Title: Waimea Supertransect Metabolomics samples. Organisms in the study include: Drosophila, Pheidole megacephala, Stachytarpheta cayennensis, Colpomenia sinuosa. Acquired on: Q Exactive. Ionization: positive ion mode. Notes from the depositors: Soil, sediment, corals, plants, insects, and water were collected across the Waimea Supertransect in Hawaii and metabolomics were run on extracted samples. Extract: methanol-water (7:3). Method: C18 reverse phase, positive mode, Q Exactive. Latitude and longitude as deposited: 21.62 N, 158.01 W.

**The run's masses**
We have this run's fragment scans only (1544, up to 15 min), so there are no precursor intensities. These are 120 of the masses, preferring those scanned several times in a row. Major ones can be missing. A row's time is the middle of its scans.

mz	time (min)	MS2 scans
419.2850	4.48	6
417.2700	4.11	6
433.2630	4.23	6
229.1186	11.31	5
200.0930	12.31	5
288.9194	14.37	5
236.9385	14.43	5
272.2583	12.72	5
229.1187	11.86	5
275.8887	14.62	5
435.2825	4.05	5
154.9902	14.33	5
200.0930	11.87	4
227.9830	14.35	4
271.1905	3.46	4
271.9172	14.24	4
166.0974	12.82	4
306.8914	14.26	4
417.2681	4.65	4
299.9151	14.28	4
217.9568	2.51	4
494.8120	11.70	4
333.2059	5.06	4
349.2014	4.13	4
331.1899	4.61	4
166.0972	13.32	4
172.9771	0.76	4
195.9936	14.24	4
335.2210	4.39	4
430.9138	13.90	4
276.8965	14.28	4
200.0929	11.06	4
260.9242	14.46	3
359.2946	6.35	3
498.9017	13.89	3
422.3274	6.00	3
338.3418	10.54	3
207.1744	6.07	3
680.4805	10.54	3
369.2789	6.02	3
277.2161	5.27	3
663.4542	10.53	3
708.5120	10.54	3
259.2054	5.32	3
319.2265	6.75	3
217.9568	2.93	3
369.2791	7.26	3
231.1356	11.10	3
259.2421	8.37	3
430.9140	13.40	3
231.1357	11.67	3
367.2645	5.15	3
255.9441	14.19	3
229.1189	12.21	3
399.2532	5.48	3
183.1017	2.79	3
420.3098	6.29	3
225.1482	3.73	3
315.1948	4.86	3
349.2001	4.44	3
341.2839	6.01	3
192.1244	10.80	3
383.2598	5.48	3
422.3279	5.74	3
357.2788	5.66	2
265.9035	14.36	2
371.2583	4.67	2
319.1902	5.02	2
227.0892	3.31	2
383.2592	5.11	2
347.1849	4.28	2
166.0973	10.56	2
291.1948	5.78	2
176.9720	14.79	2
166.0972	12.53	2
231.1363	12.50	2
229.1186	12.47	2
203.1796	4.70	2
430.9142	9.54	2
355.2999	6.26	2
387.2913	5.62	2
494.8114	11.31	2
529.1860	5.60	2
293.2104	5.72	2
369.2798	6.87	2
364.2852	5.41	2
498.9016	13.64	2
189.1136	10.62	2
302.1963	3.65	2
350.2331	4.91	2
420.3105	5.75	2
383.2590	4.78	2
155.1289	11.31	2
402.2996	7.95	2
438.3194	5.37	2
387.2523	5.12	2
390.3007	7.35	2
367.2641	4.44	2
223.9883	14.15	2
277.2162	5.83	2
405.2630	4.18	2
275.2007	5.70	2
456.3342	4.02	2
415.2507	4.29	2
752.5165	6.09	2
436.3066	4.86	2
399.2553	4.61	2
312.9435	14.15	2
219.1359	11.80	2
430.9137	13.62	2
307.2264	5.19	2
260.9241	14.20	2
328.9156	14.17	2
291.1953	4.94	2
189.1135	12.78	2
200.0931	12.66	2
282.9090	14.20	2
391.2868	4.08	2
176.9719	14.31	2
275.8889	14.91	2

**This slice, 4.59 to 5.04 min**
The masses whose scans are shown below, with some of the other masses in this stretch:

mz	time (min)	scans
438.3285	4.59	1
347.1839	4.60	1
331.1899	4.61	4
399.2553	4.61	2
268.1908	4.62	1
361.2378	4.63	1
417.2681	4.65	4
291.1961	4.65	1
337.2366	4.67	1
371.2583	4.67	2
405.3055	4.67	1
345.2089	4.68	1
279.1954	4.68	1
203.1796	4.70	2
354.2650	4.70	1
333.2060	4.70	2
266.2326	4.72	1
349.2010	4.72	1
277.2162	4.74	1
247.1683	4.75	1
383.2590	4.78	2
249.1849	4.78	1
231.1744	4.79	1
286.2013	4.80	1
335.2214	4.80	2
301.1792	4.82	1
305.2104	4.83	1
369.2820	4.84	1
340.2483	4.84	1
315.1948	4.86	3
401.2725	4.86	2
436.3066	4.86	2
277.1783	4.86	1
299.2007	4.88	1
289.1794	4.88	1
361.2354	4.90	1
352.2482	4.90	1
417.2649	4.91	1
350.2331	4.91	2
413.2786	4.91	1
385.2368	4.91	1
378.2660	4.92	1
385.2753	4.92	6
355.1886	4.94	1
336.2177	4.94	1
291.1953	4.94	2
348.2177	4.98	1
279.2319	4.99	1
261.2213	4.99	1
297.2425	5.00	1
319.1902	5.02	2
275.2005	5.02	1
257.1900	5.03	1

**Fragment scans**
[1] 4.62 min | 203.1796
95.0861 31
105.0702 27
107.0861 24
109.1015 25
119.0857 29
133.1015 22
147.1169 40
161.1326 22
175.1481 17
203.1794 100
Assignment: Assigned ions: 147.1169 C11H15+, 119.0857 C9H11+, 105.0702 C8H9+, 95.0861 C7H11+. The ion is C15H23+. (p = 1.00)

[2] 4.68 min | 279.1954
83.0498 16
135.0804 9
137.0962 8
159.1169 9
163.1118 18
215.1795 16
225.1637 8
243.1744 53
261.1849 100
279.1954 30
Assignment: Fragment formulas: 261.1849 C17H25O2+, 243.1744 C17H23O+, 163.1118 C11H15O+. C17H27O3+; most likely C17H26O3 as [M+H]+. No structure assigned. (p = 0.91)

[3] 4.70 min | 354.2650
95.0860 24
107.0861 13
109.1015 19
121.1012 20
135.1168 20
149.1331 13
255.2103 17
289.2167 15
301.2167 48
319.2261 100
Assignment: Peaks explained: 319.2261 C20H31O3+, 301.2167 C20H29O2+, 135.1168 C10H15+, 95.0860 C7H11+. C20H36NO4+; most likely C20H32O4 as [M+NH4]+. No structure assigned. (p = 0.94)

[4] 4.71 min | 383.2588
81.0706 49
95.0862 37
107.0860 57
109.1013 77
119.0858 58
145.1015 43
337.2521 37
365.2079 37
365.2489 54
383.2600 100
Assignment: Assigned ions: 119.0858 C9H11+, 109.1013 C8H13+. Ion formula probably C25H35O3+. (p = 0.83)

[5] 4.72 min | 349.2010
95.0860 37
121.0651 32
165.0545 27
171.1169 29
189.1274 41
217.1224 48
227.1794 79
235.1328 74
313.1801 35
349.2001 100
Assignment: Assigned ions: 235.1328 C14H19O3+, 227.1794 C17H23+, 217.1224 C14H17O2+, 189.1274 C13H17O+. C20H29O5+; most likely C20H28O5 as [M+H]+. No structure assigned. (p = 0.82)

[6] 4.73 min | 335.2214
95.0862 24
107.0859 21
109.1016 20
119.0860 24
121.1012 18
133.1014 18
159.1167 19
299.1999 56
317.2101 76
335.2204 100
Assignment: Precursor loses 2 H2O to 299.1999. Low-mass fragments fit 159.1167 C12H15+, 119.0860 C9H11+, 109.1016 C8H13+, 107.0859 C8H11+, 95.0862 C7H11+.

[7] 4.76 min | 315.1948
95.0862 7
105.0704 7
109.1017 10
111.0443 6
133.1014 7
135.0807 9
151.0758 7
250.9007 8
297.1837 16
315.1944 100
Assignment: Precursor loses H2O to 297.1837. Peaks explained: 135.0807 C9H11O+, 109.1017 C8H13+. The ion is C20H27O3+. (p = 0.97).
Structure candidates, most likely first:
- CC1=C(C=O)CC2C1(C)CCC(C)C2(C)CCC1=CC(=O)OC1O as [M+H-H2O]+ (0.06)
- CC1=CC(=O)CC2C1(C)CCC(C)C2(C)CCC1=CC(=O)OC1O as [M+H-H2O]+ (0.05)
- 4-Oxoretinoic acid, CC(C=CC1=C(C)C(=O)CCC1(C)C)=CC=CC(C)=CC(=O)O as [M+H]+ (0.04)
- something else (0.85)

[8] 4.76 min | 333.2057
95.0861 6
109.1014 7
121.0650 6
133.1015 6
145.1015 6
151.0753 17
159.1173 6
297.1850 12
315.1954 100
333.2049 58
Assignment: Assigned ions: 315.1954 C20H27O3+, 297.1850 C20H25O2+, 151.0753 C9H11O2+. The ion is C20H29O4+. (p = 0.99)

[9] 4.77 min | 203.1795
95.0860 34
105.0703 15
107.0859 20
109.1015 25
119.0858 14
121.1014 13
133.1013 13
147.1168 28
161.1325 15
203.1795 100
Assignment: Assigned ions: 147.1168 C11H15+, 109.1015 C8H13+, 107.0859 C8H11+, 95.0860 C7H11+. The ion is C15H23+. (p = 1.00)

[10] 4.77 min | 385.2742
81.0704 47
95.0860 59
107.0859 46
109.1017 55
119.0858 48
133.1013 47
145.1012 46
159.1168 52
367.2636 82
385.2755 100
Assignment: Assigned product ions: 367.2636 C25H35O2+, 109.1017 C8H13+, 95.0860 C7H11+. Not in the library, but it fragments like 9-acetyl-17-hydroxy-10,14-dimethyl-20-oxahexacyclo[11.9.0.0<2,10>.0<4,9>.0<14, 19>.0<19,21>]docosane (CC(=O)C12CCCCC1CC1C3CC4OC45CC(O)CCC5(C)C3CCC12C) offset by -2.0157 = -H2. (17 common, 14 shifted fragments) Likely C25H36O3, observed as [M+H]+. Treat the relationship as a lead only.

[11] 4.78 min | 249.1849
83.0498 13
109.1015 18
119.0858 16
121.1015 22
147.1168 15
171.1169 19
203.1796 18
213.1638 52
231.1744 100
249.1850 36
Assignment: C16H25O2+; most likely C16H24O2 as [M+H]+. No structure assigned. (p = 0.82)

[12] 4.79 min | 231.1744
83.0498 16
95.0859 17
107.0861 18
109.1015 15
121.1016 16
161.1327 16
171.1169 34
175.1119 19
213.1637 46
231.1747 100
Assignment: Elutes with scan 11, and together they fit one molecule, C16H24O2, as [M+H]+ there and [M+H-H2O]+ here. The ion is then C16H23O+.

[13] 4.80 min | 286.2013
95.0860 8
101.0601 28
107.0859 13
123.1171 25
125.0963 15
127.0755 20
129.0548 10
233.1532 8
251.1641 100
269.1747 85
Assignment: Assigned product ions: 269.1747 C15H25O4+, 251.1641 C15H23O3+, 127.0755 C7H11O2+, 125.0963 C8H13O+, 123.1171 C9H15+, 101.0601 C5H9O2+. The ion is C15H28NO4+. (p = 1.00)

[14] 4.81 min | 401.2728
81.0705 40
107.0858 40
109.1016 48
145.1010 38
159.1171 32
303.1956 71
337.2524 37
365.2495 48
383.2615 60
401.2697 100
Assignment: Low-mass fragments fit 159.1171 C12H15+, 145.1010 C11H13+, 109.1016 C8H13+, 107.0858 C8H11+, 81.0705 C6H9+.

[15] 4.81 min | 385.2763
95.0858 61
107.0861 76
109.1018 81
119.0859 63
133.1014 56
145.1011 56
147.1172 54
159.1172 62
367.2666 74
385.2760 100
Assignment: Precursor loses H2O to 367.2666. Assigned product ions: 119.0859 C9H11+, 109.1018 C8H13+, 107.0861 C8H11+. Ion formula probably C25H37O3+. (p = 0.74)

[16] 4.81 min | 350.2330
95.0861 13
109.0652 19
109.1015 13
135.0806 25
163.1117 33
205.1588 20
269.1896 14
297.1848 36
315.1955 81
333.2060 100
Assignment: C20H32NO4+; most likely C20H28O4 as [M+NH4]+. No structure assigned. (p = 0.98).
Structure candidates for C20H28O4 [M+NH4]+, most likely first:
- CC1=CC(=O)CC2C1(C)CCC(C)C2(C)CCC1=CC(=O)OC1O (0.13)
- CC1=C(C=O)CC2C1(C)CCC(C)C2(C)CCC1=CC(=O)OC1O (0.04)
- something else (0.83)

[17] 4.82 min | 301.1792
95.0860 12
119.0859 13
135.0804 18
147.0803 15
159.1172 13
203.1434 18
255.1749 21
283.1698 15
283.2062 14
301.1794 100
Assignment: The ion is C19H25O3+. (p = 1.00)

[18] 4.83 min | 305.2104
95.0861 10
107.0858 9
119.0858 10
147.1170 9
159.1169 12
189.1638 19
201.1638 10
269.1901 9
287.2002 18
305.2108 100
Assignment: Fragments: 287.2002 C19H27O2+, 189.1638 C14H21+, 159.1169 C12H15+, 119.0858 C9H11+. The ion is C19H29O3+. (p = 1.00)

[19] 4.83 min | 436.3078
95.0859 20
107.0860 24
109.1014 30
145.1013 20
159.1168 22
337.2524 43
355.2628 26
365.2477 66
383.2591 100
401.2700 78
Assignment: Fragment formulas: 401.2700 C25H37O4+, 383.2591 C25H35O3+, 365.2477 C25H33O2+, 337.2524 C24H33O+. C25H42NO5+; most likely C25H38O5 as [M+NH4]+. No structure assigned. (p = 0.99)

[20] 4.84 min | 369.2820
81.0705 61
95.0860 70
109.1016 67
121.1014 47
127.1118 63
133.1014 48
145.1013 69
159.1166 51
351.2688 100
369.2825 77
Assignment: Low-mass fragments fit 159.1166 C12H15+, 145.1013 C11H13+, 109.1016 C8H13+, 95.0860 C7H11+, 81.0705 C6H9+.

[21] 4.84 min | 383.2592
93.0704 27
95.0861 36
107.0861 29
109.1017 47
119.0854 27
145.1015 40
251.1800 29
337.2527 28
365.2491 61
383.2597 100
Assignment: Ion formula probably C25H35O3+. (p = 0.83)

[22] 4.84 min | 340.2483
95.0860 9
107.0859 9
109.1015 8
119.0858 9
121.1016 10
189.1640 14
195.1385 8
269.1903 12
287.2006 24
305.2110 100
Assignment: The ion is C19H34NO4+. (p = 1.00)

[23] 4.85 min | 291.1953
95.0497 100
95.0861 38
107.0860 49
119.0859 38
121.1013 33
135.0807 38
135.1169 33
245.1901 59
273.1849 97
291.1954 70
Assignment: Peaks explained: 273.1849 C18H25O2+, 95.0497 C6H7O+. The ion is C18H27O3+. (p = 0.98)

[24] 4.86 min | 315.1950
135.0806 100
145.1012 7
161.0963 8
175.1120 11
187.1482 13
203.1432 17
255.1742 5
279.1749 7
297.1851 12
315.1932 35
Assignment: Appears at about the same time as scan 16, and the two masses fit one molecule, C20H28O4, as [M+NH4]+ there and [M+H-H2O]+ here. That would make the ion C20H27O3+.

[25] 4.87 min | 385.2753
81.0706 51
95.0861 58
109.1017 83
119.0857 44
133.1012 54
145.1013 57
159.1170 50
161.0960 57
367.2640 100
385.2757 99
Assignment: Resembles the [M+H-H2O]+ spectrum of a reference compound (CC1(C(=O)O)CCCC2(C)C1CCC13CC(CCC21)C1(CO)OC31, m/z 317.2111); the precursor differs by +C5H8. (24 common, 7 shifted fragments) Ion formula C25H37O3+. The scaffold is a hypothesis.

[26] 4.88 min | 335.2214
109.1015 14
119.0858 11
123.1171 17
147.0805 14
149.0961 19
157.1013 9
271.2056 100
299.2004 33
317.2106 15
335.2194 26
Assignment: Assigned product ions: 299.2004 C20H27O2+, 271.2056 C19H27O+, 149.0961 C10H13O+, 123.1171 C9H15+. The ion is C20H31O4+. (p = 1.00)

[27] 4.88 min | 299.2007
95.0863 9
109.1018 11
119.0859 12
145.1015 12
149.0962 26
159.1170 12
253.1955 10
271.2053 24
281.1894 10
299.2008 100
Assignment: Assigned ions: 271.2053 C19H27O+, 159.1170 C12H15+, 149.0962 C10H13O+, 145.1015 C11H13+, 119.0859 C9H11+, 109.1018 C8H13+. The ion is C20H27O2+. (p = 1.00)

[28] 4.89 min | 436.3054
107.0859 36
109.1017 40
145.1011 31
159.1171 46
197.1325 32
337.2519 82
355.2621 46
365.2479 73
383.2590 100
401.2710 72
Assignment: Fragments: 401.2710 C25H37O4+, 383.2590 C25H35O3+, 365.2479 C25H33O2+, 337.2519 C24H33O+. Level 3: related to the [M+NH4]+ ion of 12-Ketolithocholic acid, CC(CCC(=O)O)C1CCC2C3CCC4CC(O)CCC4(C)C3CC(=O)C12C, with +CO (+27.9949 Da). (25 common, 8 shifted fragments) So [M+NH4]+ of C25H38O5. The link is tentative.

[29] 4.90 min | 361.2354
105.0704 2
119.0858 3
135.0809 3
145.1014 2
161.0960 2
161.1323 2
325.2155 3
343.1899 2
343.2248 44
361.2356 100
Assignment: C20H34NaO4+; most likely C20H34O4 as [M+Na]+. No structure assigned. (p = 0.91)

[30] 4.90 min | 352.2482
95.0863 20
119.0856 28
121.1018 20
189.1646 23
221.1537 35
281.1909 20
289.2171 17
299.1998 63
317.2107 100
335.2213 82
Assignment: Fragments: 335.2213 C20H31O4+, 317.2107 C20H29O3+. C20H34NO4+; most likely C20H30O4 as [M+NH4]+. No structure assigned. (p = 0.94)

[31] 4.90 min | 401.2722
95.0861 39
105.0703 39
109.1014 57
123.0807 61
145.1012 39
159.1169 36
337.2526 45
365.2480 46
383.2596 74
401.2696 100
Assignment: Low-mass fragments fit 145.1012 C11H13+, 123.0807 C8H11O+, 109.1014 C8H13+, 105.0703 C8H9+, 95.0861 C7H11+.

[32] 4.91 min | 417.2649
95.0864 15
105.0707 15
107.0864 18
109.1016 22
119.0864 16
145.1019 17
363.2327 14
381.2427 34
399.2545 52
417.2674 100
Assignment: Assigned ions: 399.2545 C25H35O4+, 381.2427 C25H33O3+. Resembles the [M+H-H2O]+ spectrum of Gitoxigenin (CC12CCC(O)CC1CCC1C2CCC2(C)C(C3=CC(=O)OC3)C(O)CC12O, m/z 373.2373); the precursor differs by +C2H4O. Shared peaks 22, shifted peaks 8. Ion formula C25H37O5+. The formula is firmer than the structure.

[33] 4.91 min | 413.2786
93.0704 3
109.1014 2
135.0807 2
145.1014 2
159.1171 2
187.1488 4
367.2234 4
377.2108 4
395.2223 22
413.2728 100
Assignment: Low-mass fragments fit 159.1171 C12H15+, 145.1014 C11H13+, 135.0807 C9H11O+, 109.1014 C8H13+, 93.0704 C7H9+.

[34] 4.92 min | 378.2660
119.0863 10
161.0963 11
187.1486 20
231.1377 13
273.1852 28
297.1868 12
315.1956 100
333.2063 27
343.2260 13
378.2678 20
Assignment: Low-mass fragments fit 119.0863 C9H11+.

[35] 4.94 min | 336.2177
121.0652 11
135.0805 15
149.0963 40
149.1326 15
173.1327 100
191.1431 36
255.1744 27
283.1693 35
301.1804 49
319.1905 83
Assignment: Fragments: 319.1905 C19H27O4+, 301.1804 C19H25O3+, 173.1327 C13H17+, 149.0963 C10H13O+. C19H30NO4+; most likely C19H26O4 as [M+NH4]+. No structure assigned. (p = 0.99)

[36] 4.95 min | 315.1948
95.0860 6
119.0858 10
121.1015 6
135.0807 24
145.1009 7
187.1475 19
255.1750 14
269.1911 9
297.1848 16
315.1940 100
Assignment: Comes out with scan 16, and together they fit one molecule, C20H28O4, as [M+NH4]+ there and [M+H-H2O]+ here. From this scan alone: Precursor loses H2O to 297.1848, CH2O2 to 269.1911, C2H4O2 to 255.1750. Low-mass fragments fit 145.1009 C11H13+, 135.0807 C9H11O+, 119.0858 C9H11+, 95.0860 C7H11+.

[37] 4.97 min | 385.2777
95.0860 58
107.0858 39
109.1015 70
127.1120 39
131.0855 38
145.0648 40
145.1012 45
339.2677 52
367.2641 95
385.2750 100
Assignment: Low-mass fragments fit 145.1012 C11H13+, 127.1120 C8H15O+, 109.1015 C8H13+, 107.0858 C8H11+, 95.0860 C7H11+.

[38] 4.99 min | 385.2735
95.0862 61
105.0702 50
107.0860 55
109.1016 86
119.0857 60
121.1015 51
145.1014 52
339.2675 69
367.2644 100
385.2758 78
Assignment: Precursor loses H2O to 367.2644, CH2O2 to 339.2675. Assigned product ions: 367.2644 C25H35O2+, 109.1016 C8H13+, 95.0862 C7H11+. Ion formula probably C25H37O3+. (p = 0.74)

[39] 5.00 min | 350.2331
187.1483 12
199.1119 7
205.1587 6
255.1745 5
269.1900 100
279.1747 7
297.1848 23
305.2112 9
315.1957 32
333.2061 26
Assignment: Precursor loses NH3 to 333.2061, H2O + NH3 to 315.1957. Assigned product ions: 333.2061 C20H29O4+, 315.1957 C20H27O3+, 305.2112 C19H29O3+, 297.1848 C20H25O2+, 269.1900 C19H25O+, 187.1483 C14H19+. Tentatively Marrubiin, CC1CC2OC(=O)C3(C)CCCC(C)(C23)C1(O)CCc1ccoc1 (C20H28O4, [M+NH4]+). (p = 0.69).
Structure candidates for C20H28O4 [M+NH4]+, most likely first:
- Marrubiin, CC1CC2OC(=O)C3(C)CCCC(C)(C23)C1(O)CCc1ccoc1 (0.69)
- CC1CC(O)C2(C)C(C(=O)O)=CCCC2C1(C)CCc1ccoc1 (0.12)
- CC1=C(C=O)CC2C1(C)CCC(C)C2(C)CCC1=CC(=O)OC1O (0.04)
- something else (0.15)

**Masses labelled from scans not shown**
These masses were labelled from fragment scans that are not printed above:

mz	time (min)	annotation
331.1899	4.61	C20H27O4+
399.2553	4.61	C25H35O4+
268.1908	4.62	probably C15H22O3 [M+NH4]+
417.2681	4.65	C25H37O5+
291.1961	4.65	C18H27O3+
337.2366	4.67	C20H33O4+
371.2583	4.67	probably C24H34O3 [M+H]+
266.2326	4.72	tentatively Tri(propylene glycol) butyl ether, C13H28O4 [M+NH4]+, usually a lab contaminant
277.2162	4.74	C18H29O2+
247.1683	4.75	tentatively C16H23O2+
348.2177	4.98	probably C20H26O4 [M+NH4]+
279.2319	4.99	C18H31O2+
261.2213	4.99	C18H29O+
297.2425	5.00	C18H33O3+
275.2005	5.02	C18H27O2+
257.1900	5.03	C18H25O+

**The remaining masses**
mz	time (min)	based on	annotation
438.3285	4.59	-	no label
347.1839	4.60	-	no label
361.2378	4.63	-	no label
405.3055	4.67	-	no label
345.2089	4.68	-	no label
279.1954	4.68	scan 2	probably C17H26O3 [M+H]+
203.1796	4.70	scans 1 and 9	C15H23+
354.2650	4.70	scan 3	probably C20H32O4 [M+NH4]+
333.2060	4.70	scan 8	C20H29O4+
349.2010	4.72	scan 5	probably C20H28O5 [M+H]+
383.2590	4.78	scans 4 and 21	tentatively C25H35O3+
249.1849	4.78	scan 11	probably C16H24O2 [M+H]+
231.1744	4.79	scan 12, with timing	probably [M+H-H2O]+ of the molecule that gives 249.1849 (C16H24O2)
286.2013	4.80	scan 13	C15H28NO4+
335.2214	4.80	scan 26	C20H31O4+
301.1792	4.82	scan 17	C19H25O3+
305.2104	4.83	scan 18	C19H29O3+
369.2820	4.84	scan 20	no label
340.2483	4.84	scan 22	C19H34NO4+
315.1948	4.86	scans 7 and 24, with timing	probably [M+H-H2O]+ of the molecule that gives 350.2331 (tentatively Marrubiin)
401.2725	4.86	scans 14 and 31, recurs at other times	no label (perhaps background, or a peak's tail)
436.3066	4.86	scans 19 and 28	probably C25H38O5 [M+NH4]+
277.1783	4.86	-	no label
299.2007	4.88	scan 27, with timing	probably [M+H-2H2O]+ of the molecule that gives 352.2482 (C20H30O4)
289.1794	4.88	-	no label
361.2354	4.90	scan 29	probably C20H34O4 [M+Na]+
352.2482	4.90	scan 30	probably C20H30O4 [M+NH4]+
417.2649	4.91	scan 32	C25H37O5+
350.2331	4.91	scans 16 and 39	tentatively Marrubiin, C20H28O4 [M+NH4]+
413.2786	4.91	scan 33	no label
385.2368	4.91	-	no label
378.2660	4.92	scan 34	no label
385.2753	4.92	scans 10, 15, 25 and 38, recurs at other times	probably C25H36O3 [M+H]+ (perhaps background, or a peak's tail)
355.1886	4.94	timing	probably [M+Na]+ of the molecule that gives 350.2331 (tentatively Marrubiin)
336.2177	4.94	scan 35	probably C19H26O4 [M+NH4]+
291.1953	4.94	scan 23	C18H27O3+
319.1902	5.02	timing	probably [M+H]+ of the molecule that gives 336.2177 (C19H26O4)

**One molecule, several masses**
- At 4.78 min, 2 masses probably come from one molecule, C16H24O2: 249.1849 [M+H]+ and 231.1744 [M+H-H2O]+.
- At 4.90 min, 2 masses probably come from one molecule, C20H30O4: 352.2482 [M+NH4]+ and 299.2007 [M+H-2H2O]+.
- At 4.91 min, 3 masses probably come from one molecule, tentatively Marrubiin (C20H28O4): 350.2331 [M+NH4]+, 355.1886 [M+Na]+ and 315.1948 [M+H-H2O]+.
- At 4.94 min, 2 masses probably come from one molecule, C19H26O4: 336.2177 [M+NH4]+ and 319.1902 [M+H]+.